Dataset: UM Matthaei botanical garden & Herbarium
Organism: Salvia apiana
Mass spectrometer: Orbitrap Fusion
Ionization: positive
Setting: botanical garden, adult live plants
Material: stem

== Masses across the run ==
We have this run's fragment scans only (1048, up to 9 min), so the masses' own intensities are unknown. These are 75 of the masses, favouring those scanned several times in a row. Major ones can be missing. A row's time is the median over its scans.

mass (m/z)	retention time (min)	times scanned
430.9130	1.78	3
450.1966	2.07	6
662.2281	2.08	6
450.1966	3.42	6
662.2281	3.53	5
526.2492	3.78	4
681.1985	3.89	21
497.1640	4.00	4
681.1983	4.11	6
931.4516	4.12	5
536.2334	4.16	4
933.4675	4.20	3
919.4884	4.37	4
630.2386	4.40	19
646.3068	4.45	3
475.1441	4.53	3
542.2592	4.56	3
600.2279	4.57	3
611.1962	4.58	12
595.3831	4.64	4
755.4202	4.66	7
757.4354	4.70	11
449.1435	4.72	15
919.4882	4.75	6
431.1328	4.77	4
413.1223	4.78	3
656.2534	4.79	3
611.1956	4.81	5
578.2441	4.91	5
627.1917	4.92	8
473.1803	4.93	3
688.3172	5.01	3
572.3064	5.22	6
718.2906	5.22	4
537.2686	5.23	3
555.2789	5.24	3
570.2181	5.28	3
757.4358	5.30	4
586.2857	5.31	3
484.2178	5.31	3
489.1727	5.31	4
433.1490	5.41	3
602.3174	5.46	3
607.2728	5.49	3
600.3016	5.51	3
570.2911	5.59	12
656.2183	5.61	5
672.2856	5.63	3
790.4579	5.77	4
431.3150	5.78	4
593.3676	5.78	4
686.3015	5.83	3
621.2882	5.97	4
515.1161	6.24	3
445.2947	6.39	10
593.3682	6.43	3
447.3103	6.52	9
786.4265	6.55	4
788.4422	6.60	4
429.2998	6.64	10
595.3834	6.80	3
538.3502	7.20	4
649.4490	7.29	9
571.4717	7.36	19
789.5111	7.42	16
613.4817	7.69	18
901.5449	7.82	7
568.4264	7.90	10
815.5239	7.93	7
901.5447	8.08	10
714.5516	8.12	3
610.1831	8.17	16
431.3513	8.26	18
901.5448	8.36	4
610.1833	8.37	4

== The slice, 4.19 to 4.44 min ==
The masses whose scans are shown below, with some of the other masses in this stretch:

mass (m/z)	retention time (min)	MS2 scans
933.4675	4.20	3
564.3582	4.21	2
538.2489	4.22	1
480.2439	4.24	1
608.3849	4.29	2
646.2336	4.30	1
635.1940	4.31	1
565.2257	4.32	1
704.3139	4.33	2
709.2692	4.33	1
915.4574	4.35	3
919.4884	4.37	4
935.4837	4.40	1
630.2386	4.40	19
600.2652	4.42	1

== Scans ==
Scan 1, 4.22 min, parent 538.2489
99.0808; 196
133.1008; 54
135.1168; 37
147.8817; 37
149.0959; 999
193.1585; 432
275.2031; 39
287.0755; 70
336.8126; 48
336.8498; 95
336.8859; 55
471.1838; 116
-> Best ion formula, uncertain: C23H40NO13+. A better scan would help confirm this.
Assigned peaks:
m/z 99.0808 C6H11O+
m/z 133.1008 C10H13+
m/z 149.0959 C10H13O+
m/z 193.1585 C13H21O+
m/z 287.0755 C12H15O8+
m/z 471.1838 C22H31O11+

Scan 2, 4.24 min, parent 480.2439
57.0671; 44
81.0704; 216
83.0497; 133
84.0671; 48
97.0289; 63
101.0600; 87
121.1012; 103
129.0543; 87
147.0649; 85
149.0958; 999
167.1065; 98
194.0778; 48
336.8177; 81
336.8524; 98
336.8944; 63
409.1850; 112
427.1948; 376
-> Best ion formula, uncertain: C21H38NO11+.
Assigned peaks:
m/z 81.0704 C6H9+
m/z 83.0497 C5H7O+
m/z 97.0289 C5H5O2+
m/z 101.0600 C5H9O2+
m/z 121.1012 C9H13+
m/z 129.0543 C6H9O3+
m/z 147.0649 C6H11O4+
m/z 149.0958 C10H13O+
m/z 167.1065 C10H15O2+
m/z 409.1850 C21H29O8+
m/z 427.1948 C21H31O9+ (2 H2O + NH3 lost)

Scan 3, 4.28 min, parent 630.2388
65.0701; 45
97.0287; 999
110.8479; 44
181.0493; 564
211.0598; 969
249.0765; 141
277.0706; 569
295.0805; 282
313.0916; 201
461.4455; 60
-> Ion C28H40NO15+, likely [M+NH4]+ of C28H36O15; structure open.
Possible structures for C28H36O15 [M+NH4]+ (probability):
COc1cc(C(=O)OCC2(O)COC(OC3C(OCCc4ccc(O)cc4)OC(CO)C(O)C3O)C2O)cc(OC)c1O, p=24%
Eryciboside h, COc1cc(C(=O)OCC2(O)COC(OCC3OC(OCCc4ccc(O)cc4)C(O)C(O)C3O)C2O)cc(OC)c1O, p=19%
none of these, p=57%
Assigned peaks:
m/z 97.0287 C5H5O2+
m/z 181.0493 C9H9O4+
m/z 211.0598 C10H11O5+
m/z 249.0765 C13H13O5+
m/z 277.0706 C14H13O6+
m/z 295.0805 C14H15O7+
m/z 313.0916 C14H17O8+

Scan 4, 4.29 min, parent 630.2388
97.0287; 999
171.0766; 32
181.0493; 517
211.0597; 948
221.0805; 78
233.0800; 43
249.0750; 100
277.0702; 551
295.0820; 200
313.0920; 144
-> Ion C28H40NO15+, likely [M+NH4]+ of C28H36O15; structure open.
Possible structures for C28H36O15 [M+NH4]+ (probability):
COc1cc(C(=O)OCC2(O)COC(OC3C(OCCc4ccc(O)cc4)OC(CO)C(O)C3O)C2O)cc(OC)c1O, p=24%
Eryciboside h, COc1cc(C(=O)OCC2(O)COC(OCC3OC(OCCc4ccc(O)cc4)C(O)C(O)C3O)C2O)cc(OC)c1O, p=19%
none of these, p=57%
Assigned peaks:
m/z 97.0287 C5H5O2+
m/z 181.0493 C9H9O4+
m/z 211.0597 C10H11O5+
m/z 221.0805 C12H13O4+
m/z 233.0800 C13H13O4+
m/z 249.0750 C13H13O5+
m/z 277.0702 C14H13O6+
m/z 295.0820 C14H15O7+
m/z 313.0920 C14H17O8+

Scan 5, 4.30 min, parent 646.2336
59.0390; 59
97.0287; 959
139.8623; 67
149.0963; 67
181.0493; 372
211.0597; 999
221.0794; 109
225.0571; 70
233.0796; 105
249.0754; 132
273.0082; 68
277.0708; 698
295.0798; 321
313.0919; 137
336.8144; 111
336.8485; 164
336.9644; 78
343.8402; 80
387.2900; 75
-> Ion C28H40NO16+, likely [M+NH4]+ of C28H36O16; structure open.
Assigned peaks:
m/z 97.0287 C5H5O2+
m/z 149.0963 C10H13O+
m/z 181.0493 C9H9O4+
m/z 211.0597 C10H11O5+
m/z 233.0796 C13H13O4+
m/z 249.0754 C13H13O5+
m/z 277.0708 C14H13O6+
m/z 295.0798 C14H15O7+
m/z 313.0919 C14H17O8+

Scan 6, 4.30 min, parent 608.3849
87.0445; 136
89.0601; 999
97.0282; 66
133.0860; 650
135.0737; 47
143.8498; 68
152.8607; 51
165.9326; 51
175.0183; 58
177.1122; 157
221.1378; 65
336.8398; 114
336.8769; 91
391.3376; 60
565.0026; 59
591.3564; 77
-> Formula C26H54O14, ion [M+NH4]+. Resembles HO-PEG13-OH (OCCOCCOCCOCCOCCOCCOCCOCCOCCOCCOCCOCCOCCO) but not peak for peak; possibly an isomer.
Assigned peaks:
m/z 87.0445 C4H7O2+
m/z 89.0601 C4H9O2+
m/z 133.0860 C6H13O3+
m/z 177.1122 C8H17O4+
m/z 221.1378 C10H21O5+

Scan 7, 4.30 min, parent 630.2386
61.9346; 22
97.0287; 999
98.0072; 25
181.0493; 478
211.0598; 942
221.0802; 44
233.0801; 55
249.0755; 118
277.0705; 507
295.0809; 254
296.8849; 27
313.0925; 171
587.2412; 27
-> Ion C28H40NO15+, likely [M+NH4]+ of C28H36O15; structure open.
Possible structures for C28H36O15 [M+NH4]+ (probability):
COc1cc(C(=O)OCC2(O)COC(OC3C(OCCc4ccc(O)cc4)OC(CO)C(O)C3O)C2O)cc(OC)c1O, p=24%
Eryciboside h, COc1cc(C(=O)OCC2(O)COC(OCC3OC(OCCc4ccc(O)cc4)C(O)C(O)C3O)C2O)cc(OC)c1O, p=19%
none of these, p=57%
Assigned peaks:
m/z 97.0287 C5H5O2+
m/z 181.0493 C9H9O4+
m/z 211.0598 C10H11O5+
m/z 221.0802 C12H13O4+
m/z 233.0801 C13H13O4+
m/z 249.0755 C13H13O5+
m/z 277.0705 C14H13O6+
m/z 295.0809 C14H15O7+
m/z 313.0925 C14H17O8+

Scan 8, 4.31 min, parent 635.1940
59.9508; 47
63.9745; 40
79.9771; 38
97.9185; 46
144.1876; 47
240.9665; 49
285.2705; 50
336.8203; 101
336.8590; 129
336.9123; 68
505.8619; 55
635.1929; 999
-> Best ion formula, uncertain: C28H36NaO15+. A better scan would help confirm this.

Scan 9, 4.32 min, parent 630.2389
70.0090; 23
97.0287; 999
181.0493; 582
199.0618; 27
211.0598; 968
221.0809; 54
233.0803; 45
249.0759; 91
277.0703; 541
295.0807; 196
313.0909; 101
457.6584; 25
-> Ion C28H40NO15+, likely [M+NH4]+ of C28H36O15; structure open.
Possible structures for C28H36O15 [M+NH4]+ (probability):
COc1cc(C(=O)OCC2(O)COC(OC3C(OCCc4ccc(O)cc4)OC(CO)C(O)C3O)C2O)cc(OC)c1O, p=24%
Eryciboside h, COc1cc(C(=O)OCC2(O)COC(OCC3OC(OCCc4ccc(O)cc4)C(O)C(O)C3O)C2O)cc(OC)c1O, p=19%
none of these, p=57%
Assigned peaks:
m/z 97.0287 C5H5O2+
m/z 181.0493 C9H9O4+
m/z 211.0598 C10H11O5+
m/z 221.0809 C12H13O4+
m/z 233.0803 C13H13O4+
m/z 249.0759 C13H13O5+
m/z 277.0703 C14H13O6+
m/z 295.0807 C14H15O7+
m/z 313.0909 C14H17O8+

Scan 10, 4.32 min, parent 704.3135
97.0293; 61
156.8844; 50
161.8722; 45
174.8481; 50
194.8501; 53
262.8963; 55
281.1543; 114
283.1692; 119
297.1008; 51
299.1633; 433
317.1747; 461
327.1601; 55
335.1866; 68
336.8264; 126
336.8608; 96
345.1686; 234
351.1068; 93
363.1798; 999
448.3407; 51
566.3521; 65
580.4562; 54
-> Ion C32H50NO16+, likely [M+NH4]+ of C32H46O16; structure open.
Assigned peaks:
m/z 97.0293 C5H5O2+
m/z 281.1543 C19H21O2+
m/z 283.1692 C19H23O2+
m/z 299.1633 C19H23O3+
m/z 317.1747 C19H25O4+
m/z 327.1601 C20H23O4+
m/z 335.1866 C19H27O5+
m/z 345.1686 C20H25O5+
m/z 351.1068 C17H19O8+
m/z 363.1798 C20H27O6+
m/z 448.3407 C27H46NO4+

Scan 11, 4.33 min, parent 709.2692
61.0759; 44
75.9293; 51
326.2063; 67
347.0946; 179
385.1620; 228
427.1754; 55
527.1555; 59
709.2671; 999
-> Comes out with scan 10, and the two masses fit one molecule, C32H46O16, as [M+NH4]+ there and [M+Na]+ here. So this ion is probably C32H46NaO16+.
Assigned peaks:
m/z 347.0946 C12H20NaO10+
m/z 385.1620 C20H26NaO6+
m/z 427.1754 C24H27O7+
m/z 527.1555 C18H32NaO16+
m/z 709.2671 C32H46NaO16+ (precursor)

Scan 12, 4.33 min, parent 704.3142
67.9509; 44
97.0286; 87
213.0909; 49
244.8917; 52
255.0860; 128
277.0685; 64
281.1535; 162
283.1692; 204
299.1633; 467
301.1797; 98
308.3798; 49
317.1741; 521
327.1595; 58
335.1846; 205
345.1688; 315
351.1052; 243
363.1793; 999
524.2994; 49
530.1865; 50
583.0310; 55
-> Composition C32H50NO16+; not identified further.
Assigned peaks:
m/z 97.0286 C5H5O2+
m/z 213.0909 C14H13O2+
m/z 255.0860 C12H15O6+
m/z 281.1535 C19H21O2+
m/z 283.1692 C19H23O2+
m/z 299.1633 C19H23O3+
m/z 301.1797 C19H25O3+
m/z 317.1741 C19H25O4+
m/z 327.1595 C20H23O4+
m/z 335.1846 C19H27O5+
m/z 345.1688 C20H25O5+
m/z 363.1793 C20H27O6+
m/z 524.2994 C31H42NO6+
m/z 530.1865 C23H32NO13+

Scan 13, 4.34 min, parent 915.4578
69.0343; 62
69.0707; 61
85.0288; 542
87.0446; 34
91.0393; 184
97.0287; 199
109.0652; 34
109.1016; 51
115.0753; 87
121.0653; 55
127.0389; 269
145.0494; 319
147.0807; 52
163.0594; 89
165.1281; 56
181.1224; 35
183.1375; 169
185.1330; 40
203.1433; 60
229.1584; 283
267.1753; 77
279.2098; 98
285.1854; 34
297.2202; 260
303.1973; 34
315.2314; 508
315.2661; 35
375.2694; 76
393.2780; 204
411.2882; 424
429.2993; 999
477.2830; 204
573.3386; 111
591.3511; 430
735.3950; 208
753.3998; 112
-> Ion C45H71O19+, likely [M+H]+ of C45H70O19; structure open. Likely class: Steroids and steroid derivatives.
Assigned peaks:
m/z 69.0343 C4H5O+
m/z 69.0707 C5H9+
m/z 85.0288 C4H5O2+
m/z 91.0393 C3H7O3+
m/z 97.0287 C5H5O2+
m/z 109.1016 C8H13+
m/z 115.0753 C6H11O2+
m/z 121.0653 C8H9O+
m/z 127.0389 C6H7O3+
m/z 145.0494 C6H9O4+
m/z 147.0807 C10H11O+
m/z 163.0594 C6H11O5+
m/z 165.1281 C11H17O+
m/z 183.1375 C11H19O2+
m/z 185.1330 C14H17+
m/z 203.1433 C14H19O+
m/z 229.1584 C16H21O+
m/z 267.1753 C19H23O+
m/z 279.2098 C21H27+
m/z 297.2202 C21H29O+
m/z 315.2314 C21H31O2+
m/z 375.2694 C27H35O+
m/z 393.2780 C27H37O2+
m/z 411.2882 C27H39O3+
m/z 429.2993 C27H41O4+
m/z 477.2830 C27H41O7+
m/z 591.3511 C33H51O9+
m/z 735.3950 C39H59O13+

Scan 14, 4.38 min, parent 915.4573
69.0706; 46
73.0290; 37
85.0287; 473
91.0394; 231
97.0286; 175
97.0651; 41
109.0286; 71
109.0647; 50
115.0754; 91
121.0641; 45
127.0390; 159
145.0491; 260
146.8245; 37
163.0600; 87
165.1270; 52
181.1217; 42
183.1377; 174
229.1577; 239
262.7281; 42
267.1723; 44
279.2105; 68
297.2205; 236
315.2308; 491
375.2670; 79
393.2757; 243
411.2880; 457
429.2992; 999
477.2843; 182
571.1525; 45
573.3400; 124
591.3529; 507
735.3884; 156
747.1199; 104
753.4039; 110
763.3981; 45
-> Ion C45H71O19+, likely [M+H]+ of C45H70O19; structure open.
Assigned peaks:
m/z 69.0706 C5H9+
m/z 85.0287 C4H5O2+
m/z 91.0394 C3H7O3+
m/z 97.0286 C5H5O2+
m/z 97.0651 C6H9O+
m/z 109.0286 C6H5O2+
m/z 109.0647 C7H9O+
m/z 115.0754 C6H11O2+
m/z 121.0641 C8H9O+
m/z 127.0390 C6H7O3+
m/z 145.0491 C6H9O4+
m/z 163.0600 C6H11O5+
m/z 165.1270 C11H17O+
m/z 181.1217 C11H17O2+
m/z 183.1377 C11H19O2+
m/z 229.1577 C16H21O+
m/z 279.2105 C21H27+
m/z 297.2205 C21H29O+
m/z 315.2308 C21H31O2+
m/z 375.2670 C27H35O+
m/z 411.2880 C27H39O3+
m/z 429.2992 C27H41O4+
m/z 477.2843 C27H41O7+
m/z 571.1525 C21H31O18+
m/z 573.3400 C33H49O8+
m/z 591.3529 C33H51O9+
m/z 753.4039 C39H61O14+
m/z 763.3981 C33H63O19+

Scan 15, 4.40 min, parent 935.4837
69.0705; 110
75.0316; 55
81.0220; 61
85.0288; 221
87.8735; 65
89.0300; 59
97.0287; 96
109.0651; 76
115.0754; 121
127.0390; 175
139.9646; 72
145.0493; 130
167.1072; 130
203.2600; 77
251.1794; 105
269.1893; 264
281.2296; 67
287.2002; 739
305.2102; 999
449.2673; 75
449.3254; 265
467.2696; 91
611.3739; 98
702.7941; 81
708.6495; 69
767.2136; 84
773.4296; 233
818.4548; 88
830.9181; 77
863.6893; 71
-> Best ion formula, uncertain: C45H75O20+.
Possible structures (probability):
Ampeloside Bs1, CC1CCC2(OC1)OC1CC3C4CC(O)C5CC(OC6OC(CO)C(OC7OC(CO)C(O)C(OC8OC(CO)C(O)C(O)C8O)C7O)C(O)C6O)C(O)CC5(C)C4CCC3(C)C1C2C as [M+H]+, p=10%
Ampeloside Bf2, CC(CCC1(O)OC2CC3C4CC(O)C5CC(OC6OC(CO)C(OC7OC(CO)C(O)C(O)C7O)C(O)C6O)C(O)CC5(C)C4CCC3(C)C2C1C)COC1OC(CO)C(O)C(O)C1O as [M+H-H2O]+, p=7%
CC1CCC2(OC1)OC1C(O)C3C4CCC5CC(OC6OC(CO)C(OC7OC(CO)C(O)C(O)C7OC7OC(CO)C(O)C(O)C7O)C(O)C6O)C(O)CC5(C)C4CCC3(C)C1C2C as [M+H]+, p=6%
CC(CCC1(O)OC2CC3C4CCC5CC(OC6OC(CO)C(O)C(O)C6OC6OC(CO)C(O)C(O)C6O)C(O)C(O)C5(C)C4CCC3(C)C2C1C)COC1OC(CO)C(O)C(O)C1O as [M+H-H2O]+, p=5%
none of these, p=72%
Assigned peaks:
m/z 69.0705 C5H9+
m/z 85.0288 C4H5O2+
m/z 97.0287 C5H5O2+
m/z 109.0651 C7H9O+
m/z 115.0754 C6H11O2+
m/z 127.0390 C6H7O3+
m/z 145.0493 C6H9O4+
m/z 167.1072 C10H15O2+
m/z 251.1794 C19H23+
m/z 269.1893 C19H25O+
m/z 287.2002 C19H27O2+
m/z 305.2102 C19H29O3+
m/z 449.2673 C29H37O4+
m/z 449.3254 C27H45O5+
m/z 773.4296 C39H65O15+

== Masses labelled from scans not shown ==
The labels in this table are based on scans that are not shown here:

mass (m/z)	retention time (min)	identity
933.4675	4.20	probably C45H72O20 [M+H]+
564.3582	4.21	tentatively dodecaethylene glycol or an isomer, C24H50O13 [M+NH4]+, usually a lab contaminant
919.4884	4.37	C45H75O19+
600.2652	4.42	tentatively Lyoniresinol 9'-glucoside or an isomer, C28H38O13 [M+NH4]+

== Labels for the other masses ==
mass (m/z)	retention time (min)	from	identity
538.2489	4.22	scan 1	tentatively C23H40NO13+
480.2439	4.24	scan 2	tentatively C21H38NO11+
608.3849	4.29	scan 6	tentatively HO-PEG13-OH or an isomer, C26H54O14 [M+NH4]+, usually a lab contaminant
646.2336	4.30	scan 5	probably C28H36O16 [M+NH4]+
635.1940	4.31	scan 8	tentatively C28H36NaO15+
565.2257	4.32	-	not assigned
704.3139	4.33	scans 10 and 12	probably C32H46O16 [M+NH4]+
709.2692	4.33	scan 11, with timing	probably [M+Na]+ of the molecule that gives 704.3139 (C32H46O16)
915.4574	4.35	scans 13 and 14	probably C45H70O19 [M+H]+
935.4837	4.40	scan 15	tentatively C45H75O20+
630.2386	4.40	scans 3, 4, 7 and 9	probably C28H36O15 [M+NH4]+

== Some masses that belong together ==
- At 4.33 min, 2 masses probably come from one molecule, C32H46O16: 704.3139 [M+NH4]+ and 709.2692 [M+Na]+.